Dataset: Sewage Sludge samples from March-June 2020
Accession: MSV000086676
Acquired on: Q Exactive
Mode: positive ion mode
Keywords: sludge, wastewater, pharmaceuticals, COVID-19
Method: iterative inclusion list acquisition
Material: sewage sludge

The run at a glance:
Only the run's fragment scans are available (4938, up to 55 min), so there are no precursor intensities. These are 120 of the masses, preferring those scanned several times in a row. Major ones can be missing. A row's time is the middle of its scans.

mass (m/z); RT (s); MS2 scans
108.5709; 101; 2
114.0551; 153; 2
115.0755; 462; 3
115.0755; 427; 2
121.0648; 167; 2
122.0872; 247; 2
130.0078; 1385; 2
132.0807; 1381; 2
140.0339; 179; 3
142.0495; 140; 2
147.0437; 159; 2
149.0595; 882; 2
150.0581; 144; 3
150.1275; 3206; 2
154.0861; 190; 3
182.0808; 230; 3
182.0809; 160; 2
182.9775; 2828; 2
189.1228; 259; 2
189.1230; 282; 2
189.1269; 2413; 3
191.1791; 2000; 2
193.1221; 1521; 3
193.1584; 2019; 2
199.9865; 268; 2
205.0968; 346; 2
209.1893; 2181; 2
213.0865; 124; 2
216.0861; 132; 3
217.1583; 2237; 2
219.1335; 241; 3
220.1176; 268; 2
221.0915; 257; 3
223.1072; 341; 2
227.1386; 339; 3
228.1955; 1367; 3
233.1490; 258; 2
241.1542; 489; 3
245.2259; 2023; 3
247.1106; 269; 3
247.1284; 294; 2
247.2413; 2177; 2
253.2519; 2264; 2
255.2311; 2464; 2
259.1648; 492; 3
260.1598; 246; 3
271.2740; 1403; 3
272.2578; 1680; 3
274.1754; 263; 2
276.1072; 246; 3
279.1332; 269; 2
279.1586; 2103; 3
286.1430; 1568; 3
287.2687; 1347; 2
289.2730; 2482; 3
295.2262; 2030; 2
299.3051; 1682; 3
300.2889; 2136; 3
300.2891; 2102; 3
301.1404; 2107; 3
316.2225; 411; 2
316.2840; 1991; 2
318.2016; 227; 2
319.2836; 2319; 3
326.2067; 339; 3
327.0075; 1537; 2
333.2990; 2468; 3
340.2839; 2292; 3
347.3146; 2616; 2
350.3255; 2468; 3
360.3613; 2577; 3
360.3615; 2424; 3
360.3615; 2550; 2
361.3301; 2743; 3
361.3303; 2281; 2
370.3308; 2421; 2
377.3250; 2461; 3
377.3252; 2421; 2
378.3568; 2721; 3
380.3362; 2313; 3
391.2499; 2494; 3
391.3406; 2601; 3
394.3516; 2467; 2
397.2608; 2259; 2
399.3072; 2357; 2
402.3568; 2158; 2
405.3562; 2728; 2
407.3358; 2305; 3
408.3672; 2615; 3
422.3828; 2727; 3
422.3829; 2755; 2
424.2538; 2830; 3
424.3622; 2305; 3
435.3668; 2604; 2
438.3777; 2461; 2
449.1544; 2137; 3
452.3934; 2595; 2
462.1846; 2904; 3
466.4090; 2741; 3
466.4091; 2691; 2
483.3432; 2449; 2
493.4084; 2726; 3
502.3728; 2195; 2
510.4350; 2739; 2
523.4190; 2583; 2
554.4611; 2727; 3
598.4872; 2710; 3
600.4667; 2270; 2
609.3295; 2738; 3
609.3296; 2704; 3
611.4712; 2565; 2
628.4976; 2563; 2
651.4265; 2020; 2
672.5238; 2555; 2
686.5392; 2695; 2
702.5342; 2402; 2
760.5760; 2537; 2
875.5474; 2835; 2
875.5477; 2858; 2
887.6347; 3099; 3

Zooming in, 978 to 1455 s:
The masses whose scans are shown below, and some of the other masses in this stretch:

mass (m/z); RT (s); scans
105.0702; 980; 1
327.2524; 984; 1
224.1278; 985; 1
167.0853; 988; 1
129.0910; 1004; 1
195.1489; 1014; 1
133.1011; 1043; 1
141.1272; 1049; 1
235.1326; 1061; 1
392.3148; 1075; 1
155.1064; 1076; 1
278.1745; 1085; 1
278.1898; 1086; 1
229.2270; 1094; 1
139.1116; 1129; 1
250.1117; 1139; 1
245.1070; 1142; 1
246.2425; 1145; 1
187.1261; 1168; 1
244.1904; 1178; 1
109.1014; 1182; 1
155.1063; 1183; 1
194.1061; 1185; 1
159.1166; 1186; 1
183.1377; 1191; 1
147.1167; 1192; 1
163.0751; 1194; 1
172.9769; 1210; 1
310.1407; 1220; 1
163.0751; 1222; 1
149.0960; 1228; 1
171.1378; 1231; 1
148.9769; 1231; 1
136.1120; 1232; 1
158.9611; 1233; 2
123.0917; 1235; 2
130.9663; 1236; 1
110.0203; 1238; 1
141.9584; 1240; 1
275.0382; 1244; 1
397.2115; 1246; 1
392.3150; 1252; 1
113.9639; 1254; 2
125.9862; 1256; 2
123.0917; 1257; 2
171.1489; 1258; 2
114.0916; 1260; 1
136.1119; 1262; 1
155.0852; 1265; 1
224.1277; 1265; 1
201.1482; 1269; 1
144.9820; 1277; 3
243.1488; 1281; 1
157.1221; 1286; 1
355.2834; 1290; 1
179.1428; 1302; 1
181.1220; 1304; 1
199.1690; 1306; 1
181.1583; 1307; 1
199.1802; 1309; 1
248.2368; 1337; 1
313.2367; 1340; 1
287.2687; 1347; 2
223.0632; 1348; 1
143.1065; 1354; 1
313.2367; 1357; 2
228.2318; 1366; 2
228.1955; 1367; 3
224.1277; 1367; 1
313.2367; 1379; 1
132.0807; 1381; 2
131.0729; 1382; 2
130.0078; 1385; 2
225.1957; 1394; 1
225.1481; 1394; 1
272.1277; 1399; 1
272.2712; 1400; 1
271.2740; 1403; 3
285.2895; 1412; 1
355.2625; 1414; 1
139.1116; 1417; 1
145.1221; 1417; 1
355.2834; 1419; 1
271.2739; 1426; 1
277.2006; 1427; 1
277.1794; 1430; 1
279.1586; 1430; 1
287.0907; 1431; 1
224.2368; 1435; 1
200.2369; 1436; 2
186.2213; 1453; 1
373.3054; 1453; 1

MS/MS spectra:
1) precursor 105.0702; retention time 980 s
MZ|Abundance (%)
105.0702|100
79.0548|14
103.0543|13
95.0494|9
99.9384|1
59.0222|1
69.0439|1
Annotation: By mass alone: 103.0543 C8H7+, 79.0548 C6H7+. No formula scored well. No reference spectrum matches.

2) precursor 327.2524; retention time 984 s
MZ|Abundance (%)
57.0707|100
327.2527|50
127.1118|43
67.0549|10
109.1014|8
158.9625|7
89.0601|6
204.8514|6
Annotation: Tentative composition C19H35O4+.
Peak formulas, by exact mass:
  57.0707 = C4H9+
  67.0549 = C5H7+
  109.1014 = C8H13+
  127.1118 = C8H15O+
  327.2527 = precursor

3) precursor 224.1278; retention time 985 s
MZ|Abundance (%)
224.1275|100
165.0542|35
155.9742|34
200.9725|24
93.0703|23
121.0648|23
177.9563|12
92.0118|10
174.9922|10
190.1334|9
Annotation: Tentative composition C12H18NO3+.

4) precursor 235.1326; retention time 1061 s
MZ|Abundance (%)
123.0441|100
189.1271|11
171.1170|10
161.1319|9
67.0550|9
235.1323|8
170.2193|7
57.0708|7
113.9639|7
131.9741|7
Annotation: Composition C14H19O3+; not identified further. Confidence 0.99.
Chance of each structure for C14H18O3 [M+H]+:
  (3-formylphenyl) heptanoate, CCCCCCC(=O)Oc1cccc(C=O)c1, p=0.31
  something else, p=0.69
Peak formulas, by exact mass:
  57.0708 = C4H9+
  67.0550 = C5H7+
  123.0441 = C7H7O2+
  161.1319 = C12H17+
  171.1170 = C13H15+
  189.1271 = C13H17O+
  235.1323 = precursor

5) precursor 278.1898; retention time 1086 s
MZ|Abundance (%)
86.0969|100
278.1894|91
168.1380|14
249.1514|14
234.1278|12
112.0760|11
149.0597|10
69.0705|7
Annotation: Composition C20H24N+; not identified further. Confidence 0.99.
Peak formulas, by exact mass:
  69.0705 = C5H9+
  86.0969 = C5H12N+
  234.1278 = C17H16N+
  249.1514 = C18H19N+•
  278.1894 = precursor

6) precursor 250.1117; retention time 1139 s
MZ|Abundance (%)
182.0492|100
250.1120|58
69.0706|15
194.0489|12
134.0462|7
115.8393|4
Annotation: Ion C11H16N5S+, likely [M+H]+ of C11H15N5S; structure open. Confidence 0.94.
Chance of each structure for C11H15N5S [M+H]+:
  N-(3-methylbut-2-enyl)-2-methylsulfanyl-7H-purin-6-amine, CSc1nc(NCC=C(C)C)c2[nH]cnc2n1, p=0.56
  something else, p=0.44
Peak formulas, by exact mass:
  69.0706 = C5H9+
  134.0462 = C5H4N5+
  182.0492 = C6H8N5S+
  194.0489 = C7H8N5S+
  250.1120 = precursor

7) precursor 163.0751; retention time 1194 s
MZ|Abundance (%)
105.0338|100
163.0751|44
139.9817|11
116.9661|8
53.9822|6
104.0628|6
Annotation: Ion C10H11O2+, likely [M+H]+ of C10H10O2; structure open. Confidence 0.90.
Chance of each structure for C10H10O2 [M+H]+:
  1-hexa-1,3,5-triynoxybutan-2-ol, C#CC#CC#COCC(O)CC, p=0.34
  Allyl benzoate, C=CCOC(=O)c1ccccc1, p=0.14
  Benzoylacetone, CC(=O)CC(=O)c1ccccc1, p=0.12
  something else, p=0.40
Peak formulas, by exact mass:
  105.0338 = C7H5O+
  163.0751 = precursor

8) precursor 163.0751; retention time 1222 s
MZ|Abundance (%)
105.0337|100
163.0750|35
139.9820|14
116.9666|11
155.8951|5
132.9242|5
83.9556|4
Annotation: Composition C10H11O2+; not identified further. Confidence 1.00.
Chance of each structure for C10H10O2 [M+H]+:
  Allyl benzoate, C=CCOC(=O)c1ccccc1, p=0.30
  Benzoylacetone, CC(=O)CC(=O)c1ccccc1, p=0.17
  something else, p=0.53
Peak formulas, by exact mass:
  105.0337 = C7H5O+
  163.0750 = precursor

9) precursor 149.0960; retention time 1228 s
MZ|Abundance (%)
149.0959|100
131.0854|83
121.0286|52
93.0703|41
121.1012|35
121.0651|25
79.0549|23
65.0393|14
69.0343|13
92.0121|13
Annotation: Composition C10H13O+; not identified further. Confidence 1.00.
Peak formulas, by exact mass:
  65.0393 = C5H5+
  69.0343 = C4H5O+
  79.0549 = C6H7+
  93.0703 = C7H9+
  121.0651 = C8H9O+
  121.1012 = C9H13+
  131.0854 = C10H11+
  149.0959 = precursor

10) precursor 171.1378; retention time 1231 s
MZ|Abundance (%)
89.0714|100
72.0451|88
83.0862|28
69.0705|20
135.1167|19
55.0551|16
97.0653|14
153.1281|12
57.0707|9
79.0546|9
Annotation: Ion C10H19O2+, likely [M+H]+ of C10H18O2; structure open.

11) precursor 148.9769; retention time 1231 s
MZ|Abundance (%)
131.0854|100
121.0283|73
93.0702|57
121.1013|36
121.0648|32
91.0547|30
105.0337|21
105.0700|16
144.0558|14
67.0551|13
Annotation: No formula scored well. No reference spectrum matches.

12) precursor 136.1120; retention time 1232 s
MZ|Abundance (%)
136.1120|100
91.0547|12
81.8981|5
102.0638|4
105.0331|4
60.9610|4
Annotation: Composition C9H14N+; not identified further.

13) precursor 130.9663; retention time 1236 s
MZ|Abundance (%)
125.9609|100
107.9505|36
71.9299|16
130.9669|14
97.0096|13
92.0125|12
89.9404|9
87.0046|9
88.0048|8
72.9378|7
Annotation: Reads as inorganic or metal-containing ion. Confidence 0.80.

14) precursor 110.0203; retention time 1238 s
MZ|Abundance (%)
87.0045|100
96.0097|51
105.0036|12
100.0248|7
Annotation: Reads as inorganic or metal-containing ion. Confidence 0.92.

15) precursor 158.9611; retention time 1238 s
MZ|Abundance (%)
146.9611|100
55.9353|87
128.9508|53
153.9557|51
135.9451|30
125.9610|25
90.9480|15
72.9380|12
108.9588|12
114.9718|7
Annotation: Reads as inorganic or metal-containing ion. Confidence 0.80.

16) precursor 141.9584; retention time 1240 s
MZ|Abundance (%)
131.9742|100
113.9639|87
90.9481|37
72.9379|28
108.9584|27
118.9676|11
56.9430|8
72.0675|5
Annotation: Reads as inorganic or metal-containing ion. Confidence 0.80.

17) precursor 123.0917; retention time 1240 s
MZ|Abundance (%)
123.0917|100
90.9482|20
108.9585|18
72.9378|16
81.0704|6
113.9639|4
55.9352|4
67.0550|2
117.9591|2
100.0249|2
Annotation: Tentative composition C7H11N2+. This spectrum alone may not be enough to confirm it.

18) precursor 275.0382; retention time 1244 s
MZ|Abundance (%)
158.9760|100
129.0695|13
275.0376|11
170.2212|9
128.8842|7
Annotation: Tentative composition C16H13Cl2+. Confidence 0.72.
Peak formulas, by exact mass:
  129.0695 = C10H9+
  158.9760 = C7H5Cl2+
  275.0376 = precursor

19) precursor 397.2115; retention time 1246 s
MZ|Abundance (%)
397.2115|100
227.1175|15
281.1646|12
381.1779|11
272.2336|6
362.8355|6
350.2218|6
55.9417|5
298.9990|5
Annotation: Tentative composition C23H29N2O4+.

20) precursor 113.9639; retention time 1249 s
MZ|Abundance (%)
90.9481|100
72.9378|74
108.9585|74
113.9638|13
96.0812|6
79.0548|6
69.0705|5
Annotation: Reads as iron adduct ion (FeC2H4NO+). Confidence 0.97.

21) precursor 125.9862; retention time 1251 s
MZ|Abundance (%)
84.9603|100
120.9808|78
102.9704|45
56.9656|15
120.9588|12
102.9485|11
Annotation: Reads as inorganic or metal-containing ion. Confidence 0.80.

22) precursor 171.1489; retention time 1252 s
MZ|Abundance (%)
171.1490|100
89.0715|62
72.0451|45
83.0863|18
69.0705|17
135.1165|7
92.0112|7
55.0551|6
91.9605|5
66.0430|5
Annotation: Ion C9H19N2O+, likely [M+H]+ of C9H18N2O; structure open. Confidence 0.88.
Chance of each structure for C9H18N2O [M+H]+:
  3-Cyclohexyl-1,1-dimethylurea, CN(C)C(=O)NC1CCCCC1, p=0.27
  something else, p=0.73
Peak formulas, by exact mass:
  55.0551 = C4H7+
  69.0705 = C5H9+
  72.0451 = C3H6NO+
  83.0863 = C6H11+
  89.0715 = C3H9N2O+
  171.1490 = precursor

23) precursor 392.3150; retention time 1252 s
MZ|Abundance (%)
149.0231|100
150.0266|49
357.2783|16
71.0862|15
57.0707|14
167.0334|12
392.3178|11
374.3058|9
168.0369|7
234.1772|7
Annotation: Composition C24H42NO3+; not identified further. A better scan would help confirm this. Confidence 0.92.
Peak formulas, by exact mass:
  57.0707 = C4H9+
  71.0862 = C5H11+
  149.0231 = C8H5O3+
  374.3058 = C24H40NO2+
  392.3178 = precursor

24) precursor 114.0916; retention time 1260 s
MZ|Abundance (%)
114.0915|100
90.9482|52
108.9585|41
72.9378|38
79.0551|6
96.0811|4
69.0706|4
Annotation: Tentative composition C6H12NO+. Much of the strong signal is not assigned to this ion.

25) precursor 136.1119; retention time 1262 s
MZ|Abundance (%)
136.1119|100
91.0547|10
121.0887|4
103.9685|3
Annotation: Composition C9H14N+; not identified further. Confidence 1.00.
Peak formulas, by exact mass:
  91.0547 = C7H7+
  121.0887 = C8H11N+•
  136.1119 = precursor

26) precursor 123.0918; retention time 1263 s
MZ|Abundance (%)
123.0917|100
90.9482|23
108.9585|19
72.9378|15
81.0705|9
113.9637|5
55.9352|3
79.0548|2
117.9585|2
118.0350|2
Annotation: Tentative composition C7H11N2+. This spectrum alone may not be enough to confirm it.

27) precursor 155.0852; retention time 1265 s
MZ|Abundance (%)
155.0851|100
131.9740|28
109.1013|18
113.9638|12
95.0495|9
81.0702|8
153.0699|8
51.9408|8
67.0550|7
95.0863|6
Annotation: By mass alone: 81.0702 C6H9+. No formula scored well. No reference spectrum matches.

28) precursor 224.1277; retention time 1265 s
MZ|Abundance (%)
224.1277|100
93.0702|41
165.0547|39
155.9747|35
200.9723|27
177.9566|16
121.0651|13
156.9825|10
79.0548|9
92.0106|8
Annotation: Tentative composition C12H18NO3+.

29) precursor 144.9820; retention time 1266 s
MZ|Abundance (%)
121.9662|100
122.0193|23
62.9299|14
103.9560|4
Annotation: Reads as inorganic or metal-containing ion. Confidence 0.80.

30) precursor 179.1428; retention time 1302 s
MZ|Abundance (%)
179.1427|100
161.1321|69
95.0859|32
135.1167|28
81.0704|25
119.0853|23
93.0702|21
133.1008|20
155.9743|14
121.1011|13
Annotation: Composition C12H19O+; not identified further. Confidence 1.00.
Peak formulas, by exact mass:
  81.0704 = C6H9+
  93.0702 = C7H9+
  95.0859 = C7H11+
  119.0853 = C9H11+
  121.1011 = C9H13+
  133.1008 = C10H13+
  135.1167 = C10H15+
  161.1321 = C12H17+
  179.1427 = precursor

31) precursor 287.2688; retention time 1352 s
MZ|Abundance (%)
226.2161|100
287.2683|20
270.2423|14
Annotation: Ion C16H35N2O2+, likely [M+H]+ of C16H34N2O2; structure open. Confidence 0.96.
Chance of each structure for C16H34N2O2 [M+H]+:
  N-[2-(2-hydroxyethylamino)ethyl]dodecanamide, CCCCCCCCCCCC(=O)NCCNCCO, p=0.47
  N-(2-aminoethyl)-N-(2-hydroxyethyl)dodecanamide, CCCCCCCCCCCC(=O)N(CCN)CCO, p=0.05
  something else, p=0.48
Peak formulas, by exact mass:
  226.2161 = C14H28NO+
  287.2683 = precursor

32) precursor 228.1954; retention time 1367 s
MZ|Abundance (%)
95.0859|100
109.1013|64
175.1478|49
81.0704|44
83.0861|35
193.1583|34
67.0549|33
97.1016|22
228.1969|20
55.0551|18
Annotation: Composition C13H26NO2+; not identified further. Confidence 1.00. Class: Fatty Acyls.
Peak formulas, by exact mass:
  55.0551 = C4H7+
  67.0549 = C5H7+
  81.0704 = C6H9+
  83.0861 = C6H11+
  95.0859 = C7H11+
  97.1016 = C7H13+
  109.1013 = C8H13+
  175.1478 = C13H19+
  193.1583 = C13H21O+
  228.1969 = precursor

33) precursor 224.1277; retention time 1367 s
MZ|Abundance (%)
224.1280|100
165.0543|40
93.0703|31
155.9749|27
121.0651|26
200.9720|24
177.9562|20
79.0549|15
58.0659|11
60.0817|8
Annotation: Composition C12H18NO3+; not identified further. Confidence 1.00.
Peak formulas, by exact mass:
  58.0659 = C3H8N+
  60.0817 = C3H10N+
  79.0549 = C6H7+
  93.0703 = C7H9+
  121.0651 = C8H9O+
  165.0543 = C9H9O3+
  224.1280 = precursor

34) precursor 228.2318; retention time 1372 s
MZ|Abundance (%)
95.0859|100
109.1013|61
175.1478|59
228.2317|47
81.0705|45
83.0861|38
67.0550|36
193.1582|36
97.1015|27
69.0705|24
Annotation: Composition C14H30NO+; not identified further. Confidence 0.97.
Peak formulas, by exact mass:
  67.0550 = C5H7+
  69.0705 = C5H9+
  81.0705 = C6H9+
  83.0861 = C6H11+
  95.0859 = C7H11+
  97.1015 = C7H13+
  109.1013 = C8H13+
  228.2317 = precursor

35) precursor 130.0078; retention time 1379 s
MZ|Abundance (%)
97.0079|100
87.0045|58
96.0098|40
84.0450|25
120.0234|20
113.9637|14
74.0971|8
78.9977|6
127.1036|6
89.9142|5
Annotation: No formula scored well. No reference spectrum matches.

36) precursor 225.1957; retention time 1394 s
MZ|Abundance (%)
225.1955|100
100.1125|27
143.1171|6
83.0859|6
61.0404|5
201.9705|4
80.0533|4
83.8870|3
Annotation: Best structure, with high confidence: Dicyclohexylurea, O=C(NC1CCCCC1)NC1CCCCC1 (C13H24N2O, [M+H]+). Confidence 0.96.
Chance of each structure for C13H24N2O [M+H]+:
  Dicyclohexylurea, O=C(NC1CCCCC1)NC1CCCCC1, p=0.96
  something else, p=0.04
Peak formulas, by exact mass:
  83.0859 = C6H11+ (piece *C1CCCCC1)
  100.1125 = C6H14N+ (piece *NC1CCCCC1)
  225.1955 = precursor

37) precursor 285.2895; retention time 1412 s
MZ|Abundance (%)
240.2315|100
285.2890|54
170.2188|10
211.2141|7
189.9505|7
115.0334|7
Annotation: Composition C17H37N2O+; not identified further. A better scan would help confirm this.

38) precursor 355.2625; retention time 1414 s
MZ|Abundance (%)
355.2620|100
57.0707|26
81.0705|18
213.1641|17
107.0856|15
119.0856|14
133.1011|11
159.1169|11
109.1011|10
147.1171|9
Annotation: Composition C24H35O2+; not identified further. Confidence 1.00.
Chance of each structure:
  Apocholic acid, CC(CCC(=O)O)C1CCC2=C3CCC4CC(O)CCC4(C)C3CC(O)C21C as [M+H-2H2O]+, p=0.25
  CC(CCC(=O)O)C1CCC2C3CC(=O)C4CC(O)CCC4(C)C3CCC12C as [M+H-2H2O]+, p=0.05
  C=CCCC(=O)OC1CCC2(C)C(CCC3C4CCC(=O)C4(C)CCC32)C1 as [M+H-H2O]+, p=0.05
  something else, p=0.65
Peak formulas, by exact mass:
  57.0707 = C4H9+
  81.0705 = C6H9+
  107.0856 = C8H11+
  109.1011 = C8H13+
  119.0856 = C9H11+
  133.1011 = C10H13+
  147.1171 = C11H15+
  159.1169 = C12H15+
  213.1641 = C16H21+
  355.2620 = precursor

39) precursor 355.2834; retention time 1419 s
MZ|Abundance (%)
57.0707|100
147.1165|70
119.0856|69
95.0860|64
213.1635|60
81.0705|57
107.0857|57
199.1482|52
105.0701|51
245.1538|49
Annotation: Composition C21H39O4+; not identified further. Confidence 1.00.
Peak formulas, by exact mass:
  57.0707 = C4H9+
  81.0705 = C6H9+
  95.0860 = C7H11+
  105.0701 = C8H9+
  107.0857 = C8H11+
  119.0856 = C9H11+
  147.1165 = C11H15+

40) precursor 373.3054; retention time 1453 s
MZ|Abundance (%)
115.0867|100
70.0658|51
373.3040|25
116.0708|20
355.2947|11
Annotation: Ion C20H41N2O4+, likely [M+H]+ of C20H40N2O4; structure open. Confidence 1.00.
Peak formulas, by exact mass:
  70.0658 = C4H8N+
  115.0867 = C5H11N2O+
  116.0708 = C5H10NO2+
  373.3040 = precursor

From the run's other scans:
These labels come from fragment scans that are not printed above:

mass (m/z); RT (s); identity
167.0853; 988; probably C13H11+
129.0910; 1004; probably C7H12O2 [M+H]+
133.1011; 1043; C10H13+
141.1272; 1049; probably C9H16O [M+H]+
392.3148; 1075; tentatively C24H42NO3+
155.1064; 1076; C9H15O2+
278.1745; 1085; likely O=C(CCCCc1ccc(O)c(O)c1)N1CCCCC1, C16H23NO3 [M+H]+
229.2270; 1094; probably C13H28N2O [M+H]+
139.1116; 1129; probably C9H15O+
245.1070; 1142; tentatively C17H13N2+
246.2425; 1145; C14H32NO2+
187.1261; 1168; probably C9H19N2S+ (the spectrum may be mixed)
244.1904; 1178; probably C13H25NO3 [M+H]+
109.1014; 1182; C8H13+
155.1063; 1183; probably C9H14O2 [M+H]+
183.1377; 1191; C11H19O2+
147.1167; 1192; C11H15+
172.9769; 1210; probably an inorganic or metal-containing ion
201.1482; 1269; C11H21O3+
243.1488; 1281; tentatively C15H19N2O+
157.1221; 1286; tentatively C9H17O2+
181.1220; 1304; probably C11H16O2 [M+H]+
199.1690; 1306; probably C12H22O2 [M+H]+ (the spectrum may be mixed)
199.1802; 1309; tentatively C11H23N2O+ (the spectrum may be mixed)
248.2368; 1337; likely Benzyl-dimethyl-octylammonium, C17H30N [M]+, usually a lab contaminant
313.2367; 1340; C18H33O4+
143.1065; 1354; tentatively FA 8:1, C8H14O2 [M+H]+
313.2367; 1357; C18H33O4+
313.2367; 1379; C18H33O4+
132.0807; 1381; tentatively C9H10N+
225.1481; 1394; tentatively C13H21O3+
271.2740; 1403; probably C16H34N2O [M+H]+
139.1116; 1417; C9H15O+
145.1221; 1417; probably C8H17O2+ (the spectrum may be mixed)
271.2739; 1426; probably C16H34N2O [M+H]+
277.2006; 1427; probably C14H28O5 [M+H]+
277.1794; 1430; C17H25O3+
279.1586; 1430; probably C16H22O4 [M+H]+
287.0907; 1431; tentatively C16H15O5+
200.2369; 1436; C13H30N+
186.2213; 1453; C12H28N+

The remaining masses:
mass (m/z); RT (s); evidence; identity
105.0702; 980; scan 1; unknown
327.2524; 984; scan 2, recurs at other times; tentatively C19H35O4+ (perhaps background, or a peak's tail)
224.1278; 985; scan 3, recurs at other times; tentatively C12H18NO3+ (perhaps background, or a peak's tail)
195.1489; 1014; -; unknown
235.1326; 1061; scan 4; C14H19O3+
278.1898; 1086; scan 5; C20H24N+
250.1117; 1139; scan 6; probably C11H15N5S [M+H]+
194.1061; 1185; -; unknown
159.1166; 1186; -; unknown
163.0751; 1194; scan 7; probably C10H10O2 [M+H]+
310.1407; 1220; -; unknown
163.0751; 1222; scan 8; C10H11O2+
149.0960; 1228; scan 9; C10H13O+
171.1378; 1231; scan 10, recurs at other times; probably C10H18O2 [M+H]+ (perhaps background, or a peak's tail)
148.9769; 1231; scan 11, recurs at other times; unknown (perhaps background, or a peak's tail)
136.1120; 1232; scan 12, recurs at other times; probably C9H14N+ (perhaps background, or a peak's tail)
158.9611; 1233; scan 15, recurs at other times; probably an inorganic or metal-containing ion (perhaps background, or a peak's tail)
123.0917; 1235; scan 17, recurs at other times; tentatively C7H11N2+ (perhaps background, or a peak's tail)
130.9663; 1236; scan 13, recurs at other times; probably an inorganic or metal-containing ion (perhaps background, or a peak's tail)
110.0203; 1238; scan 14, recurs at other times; probably an inorganic or metal-containing ion (perhaps background, or a peak's tail)
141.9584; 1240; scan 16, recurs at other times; probably an inorganic or metal-containing ion (perhaps background, or a peak's tail)
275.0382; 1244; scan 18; tentatively C16H13Cl2+
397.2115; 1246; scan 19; tentatively C23H29N2O4+
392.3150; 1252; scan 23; probably C24H42NO3+
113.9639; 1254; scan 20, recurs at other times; probably an iron adduct ion (perhaps background, or a peak's tail)
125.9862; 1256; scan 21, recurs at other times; probably an inorganic or metal-containing ion (perhaps background, or a peak's tail)
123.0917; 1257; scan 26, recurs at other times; tentatively C7H11N2+ (perhaps background, or a peak's tail)
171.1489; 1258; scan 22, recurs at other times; probably C9H18N2O [M+H]+ (perhaps background, or a peak's tail)
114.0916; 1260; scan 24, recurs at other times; tentatively C6H12NO+ (the spectrum may be mixed) (perhaps background, or a peak's tail)
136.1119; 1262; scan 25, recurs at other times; C9H14N+ (perhaps background, or a peak's tail)
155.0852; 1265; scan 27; unknown
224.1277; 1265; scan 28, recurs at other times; tentatively C12H18NO3+ (perhaps background, or a peak's tail)
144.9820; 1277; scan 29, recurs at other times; probably an inorganic or metal-containing ion (perhaps background, or a peak's tail)
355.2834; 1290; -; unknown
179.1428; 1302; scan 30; C12H19O+
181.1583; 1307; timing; probably [M+H-H2O]+ of the molecule that gives 199.1690 (C12H22O2)
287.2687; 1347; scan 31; probably C16H34N2O2 [M+H]+
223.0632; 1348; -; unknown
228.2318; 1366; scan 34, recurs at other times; C14H30NO+ (perhaps background, or a peak's tail)
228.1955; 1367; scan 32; C13H26NO2+
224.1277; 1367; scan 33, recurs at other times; C12H18NO3+ (perhaps background, or a peak's tail)
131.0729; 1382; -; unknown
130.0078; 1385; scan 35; unknown
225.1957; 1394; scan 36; Dicyclohexylurea, C13H24N2O [M+H]+, usually a lab contaminant
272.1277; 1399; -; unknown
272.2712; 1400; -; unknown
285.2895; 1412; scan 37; probably C17H37N2O+
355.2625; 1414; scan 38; C24H35O2+
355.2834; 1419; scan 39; C21H39O4+
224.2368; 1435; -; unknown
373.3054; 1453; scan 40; probably C20H40N2O4 [M+H]+

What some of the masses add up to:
- At 1306 s, 2 masses probably come from one molecule, C12H22O2: 199.1690 [M+H]+ and 181.1583 [M+H-H2O]+.